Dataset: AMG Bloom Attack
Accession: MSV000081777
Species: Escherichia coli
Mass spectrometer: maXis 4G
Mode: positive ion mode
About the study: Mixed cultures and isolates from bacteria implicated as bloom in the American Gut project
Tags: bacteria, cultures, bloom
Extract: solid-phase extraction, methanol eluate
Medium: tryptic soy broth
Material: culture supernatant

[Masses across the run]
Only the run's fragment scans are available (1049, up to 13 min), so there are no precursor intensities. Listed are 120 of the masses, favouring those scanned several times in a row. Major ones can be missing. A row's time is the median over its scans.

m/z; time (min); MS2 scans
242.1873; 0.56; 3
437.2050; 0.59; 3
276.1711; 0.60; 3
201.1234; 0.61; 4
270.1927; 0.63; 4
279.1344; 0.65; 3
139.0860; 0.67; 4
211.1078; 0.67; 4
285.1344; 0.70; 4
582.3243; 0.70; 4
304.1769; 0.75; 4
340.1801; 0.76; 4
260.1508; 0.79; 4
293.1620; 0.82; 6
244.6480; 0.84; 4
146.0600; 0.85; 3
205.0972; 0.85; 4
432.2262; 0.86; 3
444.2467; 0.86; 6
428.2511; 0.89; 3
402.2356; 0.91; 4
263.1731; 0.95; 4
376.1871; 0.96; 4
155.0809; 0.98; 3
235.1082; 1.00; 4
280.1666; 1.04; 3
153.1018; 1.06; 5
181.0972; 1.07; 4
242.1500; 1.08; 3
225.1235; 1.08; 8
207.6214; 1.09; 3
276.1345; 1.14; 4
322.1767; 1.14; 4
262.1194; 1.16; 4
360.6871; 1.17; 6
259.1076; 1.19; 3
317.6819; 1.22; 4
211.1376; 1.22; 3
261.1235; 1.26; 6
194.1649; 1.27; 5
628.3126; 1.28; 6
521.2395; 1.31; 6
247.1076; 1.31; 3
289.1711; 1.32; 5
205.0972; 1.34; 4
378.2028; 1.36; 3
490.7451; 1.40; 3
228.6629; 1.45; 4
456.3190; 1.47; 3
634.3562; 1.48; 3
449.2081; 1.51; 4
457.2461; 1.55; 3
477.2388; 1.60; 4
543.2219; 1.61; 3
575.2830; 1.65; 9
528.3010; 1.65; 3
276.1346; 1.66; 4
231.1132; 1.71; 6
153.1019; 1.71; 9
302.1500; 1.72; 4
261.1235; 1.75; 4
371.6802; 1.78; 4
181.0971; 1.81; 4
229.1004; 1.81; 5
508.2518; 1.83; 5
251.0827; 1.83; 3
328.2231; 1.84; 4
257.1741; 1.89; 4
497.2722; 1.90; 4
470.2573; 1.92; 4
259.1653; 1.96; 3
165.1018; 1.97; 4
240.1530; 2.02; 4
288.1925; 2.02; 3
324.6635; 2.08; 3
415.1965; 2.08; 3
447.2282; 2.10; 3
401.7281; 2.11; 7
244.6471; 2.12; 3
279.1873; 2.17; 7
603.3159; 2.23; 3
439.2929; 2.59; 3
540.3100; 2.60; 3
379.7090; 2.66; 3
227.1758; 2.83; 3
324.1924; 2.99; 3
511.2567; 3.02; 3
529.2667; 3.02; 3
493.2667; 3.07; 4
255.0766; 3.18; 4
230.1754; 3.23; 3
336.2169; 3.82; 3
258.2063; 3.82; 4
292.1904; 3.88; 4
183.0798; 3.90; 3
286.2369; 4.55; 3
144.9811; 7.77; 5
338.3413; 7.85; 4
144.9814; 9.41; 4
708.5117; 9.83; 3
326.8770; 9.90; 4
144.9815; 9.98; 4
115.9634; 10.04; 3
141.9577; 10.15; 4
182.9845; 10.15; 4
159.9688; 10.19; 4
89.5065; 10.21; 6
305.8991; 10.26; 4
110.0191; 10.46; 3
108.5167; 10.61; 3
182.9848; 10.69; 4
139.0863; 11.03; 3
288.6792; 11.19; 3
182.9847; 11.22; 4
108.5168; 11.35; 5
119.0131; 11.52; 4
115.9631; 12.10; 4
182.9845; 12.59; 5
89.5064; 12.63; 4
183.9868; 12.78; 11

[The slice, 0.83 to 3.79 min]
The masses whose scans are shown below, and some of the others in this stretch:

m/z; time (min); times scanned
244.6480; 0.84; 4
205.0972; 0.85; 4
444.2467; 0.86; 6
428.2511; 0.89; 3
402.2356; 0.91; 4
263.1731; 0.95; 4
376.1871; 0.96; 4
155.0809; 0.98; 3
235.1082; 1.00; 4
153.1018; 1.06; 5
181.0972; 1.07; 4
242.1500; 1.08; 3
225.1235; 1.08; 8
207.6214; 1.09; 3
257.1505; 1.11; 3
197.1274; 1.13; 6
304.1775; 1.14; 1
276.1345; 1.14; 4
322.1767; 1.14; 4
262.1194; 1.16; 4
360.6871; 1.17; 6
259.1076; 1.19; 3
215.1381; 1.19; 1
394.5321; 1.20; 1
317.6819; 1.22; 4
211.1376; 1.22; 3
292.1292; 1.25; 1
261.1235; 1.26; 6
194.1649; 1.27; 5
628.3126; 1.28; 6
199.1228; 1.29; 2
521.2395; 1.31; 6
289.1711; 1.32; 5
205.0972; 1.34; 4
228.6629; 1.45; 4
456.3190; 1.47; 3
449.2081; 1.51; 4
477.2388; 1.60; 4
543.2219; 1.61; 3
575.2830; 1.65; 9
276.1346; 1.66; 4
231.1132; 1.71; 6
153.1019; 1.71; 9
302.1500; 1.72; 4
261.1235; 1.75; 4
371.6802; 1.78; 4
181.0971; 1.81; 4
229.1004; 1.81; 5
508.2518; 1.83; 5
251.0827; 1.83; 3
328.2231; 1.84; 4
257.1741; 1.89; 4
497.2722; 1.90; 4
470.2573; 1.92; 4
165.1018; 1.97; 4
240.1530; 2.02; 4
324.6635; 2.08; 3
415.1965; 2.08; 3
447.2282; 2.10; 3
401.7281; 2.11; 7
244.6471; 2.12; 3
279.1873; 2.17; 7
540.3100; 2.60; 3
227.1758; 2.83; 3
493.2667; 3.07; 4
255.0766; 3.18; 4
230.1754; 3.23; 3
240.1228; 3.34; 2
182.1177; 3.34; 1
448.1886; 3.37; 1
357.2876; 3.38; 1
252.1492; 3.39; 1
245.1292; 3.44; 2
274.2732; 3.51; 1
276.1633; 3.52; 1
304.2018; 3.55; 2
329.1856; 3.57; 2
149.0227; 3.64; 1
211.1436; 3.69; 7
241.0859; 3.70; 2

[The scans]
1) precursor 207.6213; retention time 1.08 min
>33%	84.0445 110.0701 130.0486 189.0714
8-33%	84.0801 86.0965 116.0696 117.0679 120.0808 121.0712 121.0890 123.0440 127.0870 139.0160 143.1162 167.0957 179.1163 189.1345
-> No annotation.

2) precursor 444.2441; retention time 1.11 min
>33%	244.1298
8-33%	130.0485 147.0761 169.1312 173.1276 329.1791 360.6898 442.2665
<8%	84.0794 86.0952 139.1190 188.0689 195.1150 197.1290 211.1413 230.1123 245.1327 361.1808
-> Ion C19H34N5O7+, likely [M+H]+ of C19H33N5O7; structure open. Confidence 0.75.
Peak assignments: 329.1791: C14H25N4O5+; 230.1123: C9H16N3O4+; 197.1290: C10H17N2O2+; 195.1150: C15H15+; 188.0689: C11H10NO2+; 173.1276: C8H17N2O2+; 147.0761: C5H11N2O3+; 130.0485: C5H8NO3+; 86.0952: C5H12N+; 84.0794: C5H10N+

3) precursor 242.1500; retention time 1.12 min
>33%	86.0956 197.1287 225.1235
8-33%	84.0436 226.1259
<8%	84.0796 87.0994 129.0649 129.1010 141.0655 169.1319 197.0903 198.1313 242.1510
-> Tentatively CC(C)CC1NC(=O)C(CCC(N)=O)NC1=O or a related isomer (C11H19N3O3, [M+H]+). Confidence 0.63. Likely class: Carboxylic acids and derivatives.
Peak assignments: 242.1510: precursor; 225.1235: C11H17N2O3+ (NH3 lost); 197.1287: C10H17N2O2+ (CH3NO lost); 129.0649: C5H9N2O2+; 86.0956: C5H12N+; 84.0436: C4H6NO+

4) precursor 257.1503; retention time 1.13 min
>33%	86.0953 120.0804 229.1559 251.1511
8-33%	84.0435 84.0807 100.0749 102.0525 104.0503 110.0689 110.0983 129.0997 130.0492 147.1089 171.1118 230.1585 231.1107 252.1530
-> Ion C12H21N2O4+, likely [M+H]+ of C12H20N2O4; structure open. This scan alone may not settle the call. Confidence 0.77.
Peak assignments: 171.1118: C8H15N2O2+ (C4H6O2 lost); 130.0492: C5H8NO3+; 120.0804: C8H10N+; 104.0503: C7H6N+; 100.0749: C5H10NO+; 86.0953: C5H12N+; 84.0807: C5H10N+; 84.0435: C4H6NO+

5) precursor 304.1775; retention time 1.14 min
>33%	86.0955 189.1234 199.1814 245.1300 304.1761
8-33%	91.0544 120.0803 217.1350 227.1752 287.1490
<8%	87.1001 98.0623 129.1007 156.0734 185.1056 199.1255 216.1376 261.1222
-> Ion C15H22N5O2+, likely [M+H]+ of C15H21N5O2; structure open. Confidence 0.74.
Peak assignments: 304.1761: precursor; 287.1490: C15H19N4O2+ (NH3 lost); 185.1056: C12H13N2+; 129.1007: C6H13N2O+; 120.0803: C8H10N+; 91.0544: C7H7+; 86.0955: C5H12N+
Chance of each structure for C15H21N5O2 [M+H]+: N=C(N)NCCCC1NC(=O)C(Cc2ccccc2)NC1=O, p=41%; none of these, p=59%

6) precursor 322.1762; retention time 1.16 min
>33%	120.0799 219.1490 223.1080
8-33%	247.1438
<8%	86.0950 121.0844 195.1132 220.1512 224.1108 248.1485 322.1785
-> Likely Val-Phe-Gly, CC(C)C(N)C(=O)NC(Cc1ccccc1)C(=O)NCC(=O)O or a close isomer (C16H23N3O4, [M+H]+). Confidence 0.79. Likely class: Polypeptides.
Peak assignments: 247.1438: C14H19N2O2+ (C2H5NO2 lost); 223.1080: C11H15N2O3+ (C5H9NO lost); 219.1490: C13H19N2O+; 120.0799: C8H10N+

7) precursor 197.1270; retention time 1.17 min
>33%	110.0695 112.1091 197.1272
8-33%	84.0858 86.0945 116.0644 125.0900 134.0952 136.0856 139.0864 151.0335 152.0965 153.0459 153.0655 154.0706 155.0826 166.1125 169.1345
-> Ion formula probably C10H17N2O2+. This scan alone may not settle the call. Some main peaks are unassigned, so the spectrum may be mixed.

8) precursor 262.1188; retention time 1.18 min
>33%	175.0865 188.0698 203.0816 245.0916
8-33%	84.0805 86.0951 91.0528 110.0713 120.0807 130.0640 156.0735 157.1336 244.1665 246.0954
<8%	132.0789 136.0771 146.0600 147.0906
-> Tentatively Glycyl-tryptophan, NCC(=O)NC(Cc1c[nH]c2ccccc12)C(=O)O or a related isomer (C13H15N3O3, [M+H]+). Confidence 0.50.
Peak assignments: 245.0916: C13H13N2O3+ (NH3 lost); 203.0816: C11H11N2O2+ (C2H5NO lost); 188.0698: C11H10NO2+ (C2H6N2O lost); 175.0865: C10H11N2O+ (C3H5NO2 lost); 147.0906: C9H11N2+; 146.0600: C9H8NO+; 132.0789: C9H10N+; 130.0640: C9H8N+; 120.0807: C8H10N+; 110.0713: C5H8N3+; 91.0528: C7H7+; 86.0951: C5H12N+; 84.0805: C5H10N+
Chance of each structure for C13H15N3O3 [M+H]+: Glycyl-tryptophan, NCC(=O)NC(Cc1c[nH]c2ccccc12)C(=O)O, p=25%; Trp-gly, NC(Cc1c[nH]c2ccccc12)C(=O)NCC(=O)O, p=6%; none of these, p=69%

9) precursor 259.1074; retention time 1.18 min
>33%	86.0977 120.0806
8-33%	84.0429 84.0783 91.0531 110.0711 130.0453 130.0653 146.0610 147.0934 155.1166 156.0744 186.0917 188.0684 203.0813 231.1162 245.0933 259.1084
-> Ion formula probably C14H15N2O3+. Confidence 0.64.
Peak assignments: 259.1084: precursor; 245.0933: C13H13N2O3+ (CH2 lost); 203.0813: C11H11N2O2+ (C3H4O lost); 188.0684: C11H10NO2+ (C3H5NO lost); 186.0917: C12H12NO+ (C2H3NO2 lost); 130.0653: C9H8N+; 120.0806: C8H10N+; 91.0531: C7H7+; 84.0429: C4H6NO+

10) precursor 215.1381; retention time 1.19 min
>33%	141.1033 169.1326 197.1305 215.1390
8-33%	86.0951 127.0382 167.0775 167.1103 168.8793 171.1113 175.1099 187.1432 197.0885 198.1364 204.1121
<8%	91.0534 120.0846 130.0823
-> Ion formula C10H19N2O3+; adduct and structure open. This scan alone may not settle the call.

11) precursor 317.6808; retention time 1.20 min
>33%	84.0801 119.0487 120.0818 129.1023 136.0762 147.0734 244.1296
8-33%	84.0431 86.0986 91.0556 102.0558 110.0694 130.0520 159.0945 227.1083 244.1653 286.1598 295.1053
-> Fragments with one fitting formula: 102.0558 C4H8NO2+, 84.0801 C5H10N+. Possible markers: 84.0801 (lysine or pipecolate immonium).

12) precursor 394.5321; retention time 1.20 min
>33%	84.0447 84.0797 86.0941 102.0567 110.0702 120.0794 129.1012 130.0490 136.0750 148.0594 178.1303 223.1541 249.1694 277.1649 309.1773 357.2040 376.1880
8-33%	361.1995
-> Fragments with one fitting formula: 84.0797 C5H10N+, 84.0447 C4H6NO+. Possible markers: 84.0797 (lysine or pipecolate immonium), 84.0447 (glutamate or glutamine fragment).

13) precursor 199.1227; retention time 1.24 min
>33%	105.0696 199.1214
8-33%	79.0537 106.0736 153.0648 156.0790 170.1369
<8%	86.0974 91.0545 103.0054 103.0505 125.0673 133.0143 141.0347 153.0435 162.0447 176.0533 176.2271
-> Ion formula probably C11H16N2Na+. This ion alone may not settle the call. Confidence 0.87.
Peak assignments: 199.1214: precursor; 156.0790: C9H11NNa+ (C2H5N lost); 105.0696: C8H9+ (C3H7N2Na lost); 91.0545: C7H7+; 86.0974: C5H12N+; 79.0537: C6H7+

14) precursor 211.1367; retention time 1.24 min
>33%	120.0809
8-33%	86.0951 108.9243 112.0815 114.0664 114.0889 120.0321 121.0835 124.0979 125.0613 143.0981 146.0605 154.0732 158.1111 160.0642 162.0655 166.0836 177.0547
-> Unassigned.

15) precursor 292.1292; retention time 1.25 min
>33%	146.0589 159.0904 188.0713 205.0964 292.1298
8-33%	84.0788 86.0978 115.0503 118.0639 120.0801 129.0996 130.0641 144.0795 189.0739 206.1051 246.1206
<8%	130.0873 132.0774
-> Likely NC(CO)C(=O)NC(Cc1c[nH]c2ccccc12)C(=O)O or a close isomer (C14H17N3O4, [M+H]+). Confidence 0.71. Likely class: Carboxylic acids and derivatives.
Peak assignments: 292.1298: precursor; 246.1206: C13H16N3O2+ (CH2O2 lost); 205.0964: C11H13N2O2+ (C3H5NO2 lost); 188.0713: C11H10NO2+; 159.0904: C10H11N2+; 146.0589: C9H8NO+; 144.0795: C10H10N+; 130.0641: C9H8N+; 120.0801: C8H10N+; 118.0639: C8H8N+; 115.0503: C4H7N2O2+; 84.0788: C5H10N+

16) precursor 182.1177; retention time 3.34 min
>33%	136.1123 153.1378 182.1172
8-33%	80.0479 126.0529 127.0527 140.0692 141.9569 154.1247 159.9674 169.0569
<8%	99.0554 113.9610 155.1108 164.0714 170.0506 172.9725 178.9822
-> Ion C10H16NO2+, likely [M+H]+ of C10H15NO2; structure open.

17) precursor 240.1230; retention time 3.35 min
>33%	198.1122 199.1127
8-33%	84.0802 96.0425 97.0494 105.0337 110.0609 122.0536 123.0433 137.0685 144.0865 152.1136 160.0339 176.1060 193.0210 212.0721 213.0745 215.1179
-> Ion formula probably C12H18NO4+. Confidence 0.57.
Peak assignments: 198.1122: C10H16NO3+ (C2H2O lost); 176.1060: C11H14NO+ (CH2O2 + H2O lost); 123.0433: C7H7O2+; 110.0609: C6H8NO+; 105.0337: C7H5O+; 96.0425: C5H6NO+; 84.0802: C5H10N+

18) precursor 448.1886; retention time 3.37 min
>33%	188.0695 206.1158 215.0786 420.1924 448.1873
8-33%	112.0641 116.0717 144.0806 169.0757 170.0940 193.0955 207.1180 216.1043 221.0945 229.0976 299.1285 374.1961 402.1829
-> Ion formula probably C25H26N3O5+. This scan alone may not settle the call. Confidence 0.80.
Peak assignments: 448.1873: precursor; 420.1924: C24H26N3O4+ (CO lost); 402.1829: C24H24N3O3+ (CH2O2 lost); 221.0945: C16H13O+; 215.0786: C12H11N2O2+; 206.1158: C12H16NO2+; 193.0955: C10H13N2O2+; 188.0695: C11H10NO2+; 170.0940: C12H12N+; 169.0757: C11H9N2+; 144.0806: C10H10N+

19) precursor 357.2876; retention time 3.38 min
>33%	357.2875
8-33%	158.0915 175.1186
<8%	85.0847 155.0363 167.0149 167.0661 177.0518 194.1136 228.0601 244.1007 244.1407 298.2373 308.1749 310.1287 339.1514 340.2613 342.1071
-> Ion formula probably C18H37N4O3+. This scan alone may not settle the call.

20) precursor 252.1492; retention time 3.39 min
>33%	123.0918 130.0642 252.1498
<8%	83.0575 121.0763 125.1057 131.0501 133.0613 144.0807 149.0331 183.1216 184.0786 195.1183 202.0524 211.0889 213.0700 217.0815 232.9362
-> Ion C16H18N3+, likely [M+H]+ of C16H17N3; structure open. Confidence 0.84.
Peak assignments: 252.1498: precursor; 144.0807: C10H10N+; 130.0642: C9H8N+; 125.1057: C7H13N2+; 123.0918: C7H11N2+; 121.0763: C7H9N2+

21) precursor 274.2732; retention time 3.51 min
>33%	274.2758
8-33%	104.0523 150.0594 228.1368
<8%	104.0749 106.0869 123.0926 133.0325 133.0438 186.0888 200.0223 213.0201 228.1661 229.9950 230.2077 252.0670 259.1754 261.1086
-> Fragments with one fitting formula: 106.0869 C4H12NO2+.

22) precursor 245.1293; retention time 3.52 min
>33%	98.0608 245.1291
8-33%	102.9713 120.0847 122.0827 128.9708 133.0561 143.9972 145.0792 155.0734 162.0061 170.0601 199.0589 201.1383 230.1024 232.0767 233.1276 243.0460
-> Ion formula probably C14H17N2O2+.

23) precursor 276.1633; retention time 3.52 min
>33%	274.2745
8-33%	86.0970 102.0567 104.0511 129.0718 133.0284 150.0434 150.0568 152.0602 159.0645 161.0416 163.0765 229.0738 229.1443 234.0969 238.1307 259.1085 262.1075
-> Ion formula C13H26NO3S+; adduct and structure open. This scan alone may not settle the call. Some main peaks are unassigned, so the spectrum may be mixed.

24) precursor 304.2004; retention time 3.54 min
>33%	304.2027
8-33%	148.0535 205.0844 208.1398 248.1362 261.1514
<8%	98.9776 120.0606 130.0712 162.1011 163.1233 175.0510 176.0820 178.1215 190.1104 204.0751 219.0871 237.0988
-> Ion formula probably C17H26N3O2+. This scan alone may not settle the call.

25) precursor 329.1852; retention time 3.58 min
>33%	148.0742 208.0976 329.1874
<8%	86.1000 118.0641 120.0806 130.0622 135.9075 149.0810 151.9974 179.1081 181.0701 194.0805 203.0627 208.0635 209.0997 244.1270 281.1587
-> Ion formula probably C19H25N2O3+. Confidence 0.67.
Peak assignments: 329.1874: precursor; 148.0742: C9H10NO+; 120.0806: C8H10N+

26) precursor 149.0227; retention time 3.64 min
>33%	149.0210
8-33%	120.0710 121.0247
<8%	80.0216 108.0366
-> Ion formula C8H5O3+; adduct and structure open. This scan alone may not settle the call.

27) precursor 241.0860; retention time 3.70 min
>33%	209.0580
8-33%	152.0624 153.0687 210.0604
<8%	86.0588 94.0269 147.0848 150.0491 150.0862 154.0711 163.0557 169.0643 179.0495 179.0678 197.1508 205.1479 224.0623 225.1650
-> Ion C15H13O3+, likely [M+H]+ of C15H12O3; structure open. This scan alone may not settle the call. Confidence 0.85.
Peak assignments: 209.0580: C14H9O2+ (CH4O lost); 153.0687: C12H9+ (C3H4O3 lost)
Chance of each structure for C15H12O3 [M+H]+: Methyl 2-benzoylbenzoate, COC(=O)c1ccccc1C(=O)c1ccccc1, p=31%; methyl 2H-benzo[f]isochromene-7-carboxylate, COC(=O)c1cccc2c3c(ccc12)=COCC=3, p=7%; none of these, p=62%

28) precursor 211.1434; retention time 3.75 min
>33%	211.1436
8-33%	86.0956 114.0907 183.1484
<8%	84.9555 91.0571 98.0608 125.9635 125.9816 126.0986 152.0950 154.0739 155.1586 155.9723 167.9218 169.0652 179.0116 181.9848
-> Tentatively Cyclo(proline-leucine), CC(C)CC1NC(=O)C2CCCN2C1=O or a related isomer (C11H18N2O2, [M+H]+). Confidence 0.56. Likely class: Carboxylic acids and derivatives.
Peak assignments: 211.1436: precursor; 183.1484: C10H19N2O+ (CO lost); 114.0907: C6H12NO+ (C5H7NO lost); 98.0608: C5H8NO+; 86.0956: C5H12N+
Chance of each structure for C11H18N2O2 [M+H]+: Cyclo(proline-leucine), CC(C)CC1NC(=O)C2CCCN2C1=O, p=46%; none of these, p=54%

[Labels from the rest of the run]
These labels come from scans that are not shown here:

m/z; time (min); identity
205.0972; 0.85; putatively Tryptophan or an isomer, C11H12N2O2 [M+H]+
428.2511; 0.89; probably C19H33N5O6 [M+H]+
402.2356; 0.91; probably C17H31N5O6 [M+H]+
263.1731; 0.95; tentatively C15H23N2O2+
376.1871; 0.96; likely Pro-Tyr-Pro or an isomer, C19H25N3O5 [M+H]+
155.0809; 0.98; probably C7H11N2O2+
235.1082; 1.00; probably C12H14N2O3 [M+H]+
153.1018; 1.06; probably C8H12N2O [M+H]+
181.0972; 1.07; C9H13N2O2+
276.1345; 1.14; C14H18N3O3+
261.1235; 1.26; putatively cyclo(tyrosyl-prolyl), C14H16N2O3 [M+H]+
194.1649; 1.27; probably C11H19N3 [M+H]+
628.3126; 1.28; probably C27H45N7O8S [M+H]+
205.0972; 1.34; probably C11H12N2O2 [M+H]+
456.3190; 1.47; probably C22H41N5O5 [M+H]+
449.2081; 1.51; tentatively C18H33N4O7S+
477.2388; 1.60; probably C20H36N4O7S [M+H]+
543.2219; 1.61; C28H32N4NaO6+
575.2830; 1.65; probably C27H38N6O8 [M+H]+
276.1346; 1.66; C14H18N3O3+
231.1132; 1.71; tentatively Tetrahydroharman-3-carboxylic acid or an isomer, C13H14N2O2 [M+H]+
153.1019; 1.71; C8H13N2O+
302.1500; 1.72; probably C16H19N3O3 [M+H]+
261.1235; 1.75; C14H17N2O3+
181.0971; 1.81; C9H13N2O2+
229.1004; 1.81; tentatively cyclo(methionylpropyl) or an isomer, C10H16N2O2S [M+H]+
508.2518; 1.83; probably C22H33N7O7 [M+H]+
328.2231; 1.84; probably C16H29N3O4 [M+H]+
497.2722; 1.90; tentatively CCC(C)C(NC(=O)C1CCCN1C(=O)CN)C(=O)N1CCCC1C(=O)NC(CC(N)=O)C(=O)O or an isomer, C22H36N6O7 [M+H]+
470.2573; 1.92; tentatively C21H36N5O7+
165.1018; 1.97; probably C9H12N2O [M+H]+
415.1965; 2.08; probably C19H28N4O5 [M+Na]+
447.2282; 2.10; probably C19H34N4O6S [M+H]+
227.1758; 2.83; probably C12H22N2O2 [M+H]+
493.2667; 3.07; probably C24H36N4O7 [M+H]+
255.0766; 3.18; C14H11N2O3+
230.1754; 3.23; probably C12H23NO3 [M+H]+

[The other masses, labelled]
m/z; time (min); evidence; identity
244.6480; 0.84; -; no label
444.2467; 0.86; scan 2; probably C19H33N5O7 [M+H]+
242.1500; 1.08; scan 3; tentatively CC(C)CC1NC(=O)C(CCC(N)=O)NC1=O or an isomer, C11H19N3O3 [M+H]+
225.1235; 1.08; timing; probably [M+H-NH3]+ of the molecule that gives 242.1500 (tentatively CC(C)CC1NC(=O)C(CCC(N)=O)NC1=O or an isomer)
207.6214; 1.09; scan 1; no label
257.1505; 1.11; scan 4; probably C12H20N2O4 [M+H]+
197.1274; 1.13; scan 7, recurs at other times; tentatively C10H17N2O2+ (the spectrum may be mixed) (perhaps background, or a peak's tail)
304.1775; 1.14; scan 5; probably C15H21N5O2 [M+H]+
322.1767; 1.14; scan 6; likely Val-Phe-Gly or an isomer, C16H23N3O4 [M+H]+
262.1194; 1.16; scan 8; tentatively Glycyl-tryptophan or an isomer, C13H15N3O3 [M+H]+
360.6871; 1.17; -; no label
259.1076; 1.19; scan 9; tentatively C14H15N2O3+
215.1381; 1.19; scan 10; probably C10H19N2O3+
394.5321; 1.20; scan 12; no label
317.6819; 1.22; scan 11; no label
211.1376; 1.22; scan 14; no label
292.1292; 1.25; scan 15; likely NC(CO)C(=O)NC(Cc1c[nH]c2ccccc12)C(=O)O or an isomer, C14H17N3O4 [M+H]+
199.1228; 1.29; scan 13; tentatively C11H16N2Na+
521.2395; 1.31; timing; probably [2M+H]+ of the molecule that gives 261.1235 (putatively cyclo(tyrosyl-prolyl))
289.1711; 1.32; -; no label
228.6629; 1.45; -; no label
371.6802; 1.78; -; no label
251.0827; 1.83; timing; probably [M+Na]+ of the molecule that gives 229.1004 (tentatively cyclo(methionylpropyl) or an isomer)
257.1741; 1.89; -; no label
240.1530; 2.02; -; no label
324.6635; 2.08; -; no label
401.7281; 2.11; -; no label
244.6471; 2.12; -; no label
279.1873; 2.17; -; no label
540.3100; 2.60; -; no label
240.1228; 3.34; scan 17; tentatively C12H18NO4+
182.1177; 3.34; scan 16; probably C10H15NO2 [M+H]+
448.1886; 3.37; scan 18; tentatively C25H26N3O5+
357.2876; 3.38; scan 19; tentatively C18H37N4O3+
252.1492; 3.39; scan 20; probably C16H17N3 [M+H]+
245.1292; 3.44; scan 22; tentatively C14H17N2O2+
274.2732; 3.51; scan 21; no label
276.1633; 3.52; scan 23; probably C13H26NO3S+ (the spectrum may be mixed)
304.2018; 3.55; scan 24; tentatively C17H26N3O2+
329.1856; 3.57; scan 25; tentatively C19H25N2O3+
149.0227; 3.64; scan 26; probably C8H5O3+
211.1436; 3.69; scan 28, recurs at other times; tentatively Cyclo(proline-leucine) or an isomer, C11H18N2O2 [M+H]+ (perhaps background, or a peak's tail)
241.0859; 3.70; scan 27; probably C15H12O3 [M+H]+

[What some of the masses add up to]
- At 1.08 min, 2 masses probably come from one molecule, tentatively CC(C)CC1NC(=O)C(CCC(N)=O)NC1=O or an isomer (C11H19N3O3): 242.1500 [M+H]+ and 225.1235 [M+H-NH3]+.
- At 1.26 min, 2 masses probably come from one molecule, putatively cyclo(tyrosyl-prolyl) (C14H16N2O3): 261.1235 [M+H]+ and 521.2395 [2M+H]+.
- At 1.81 min, 2 masses probably come from one molecule, tentatively cyclo(methionylpropyl) or an isomer (C10H16N2O2S): 229.1004 [M+H]+ and 251.0827 [M+Na]+.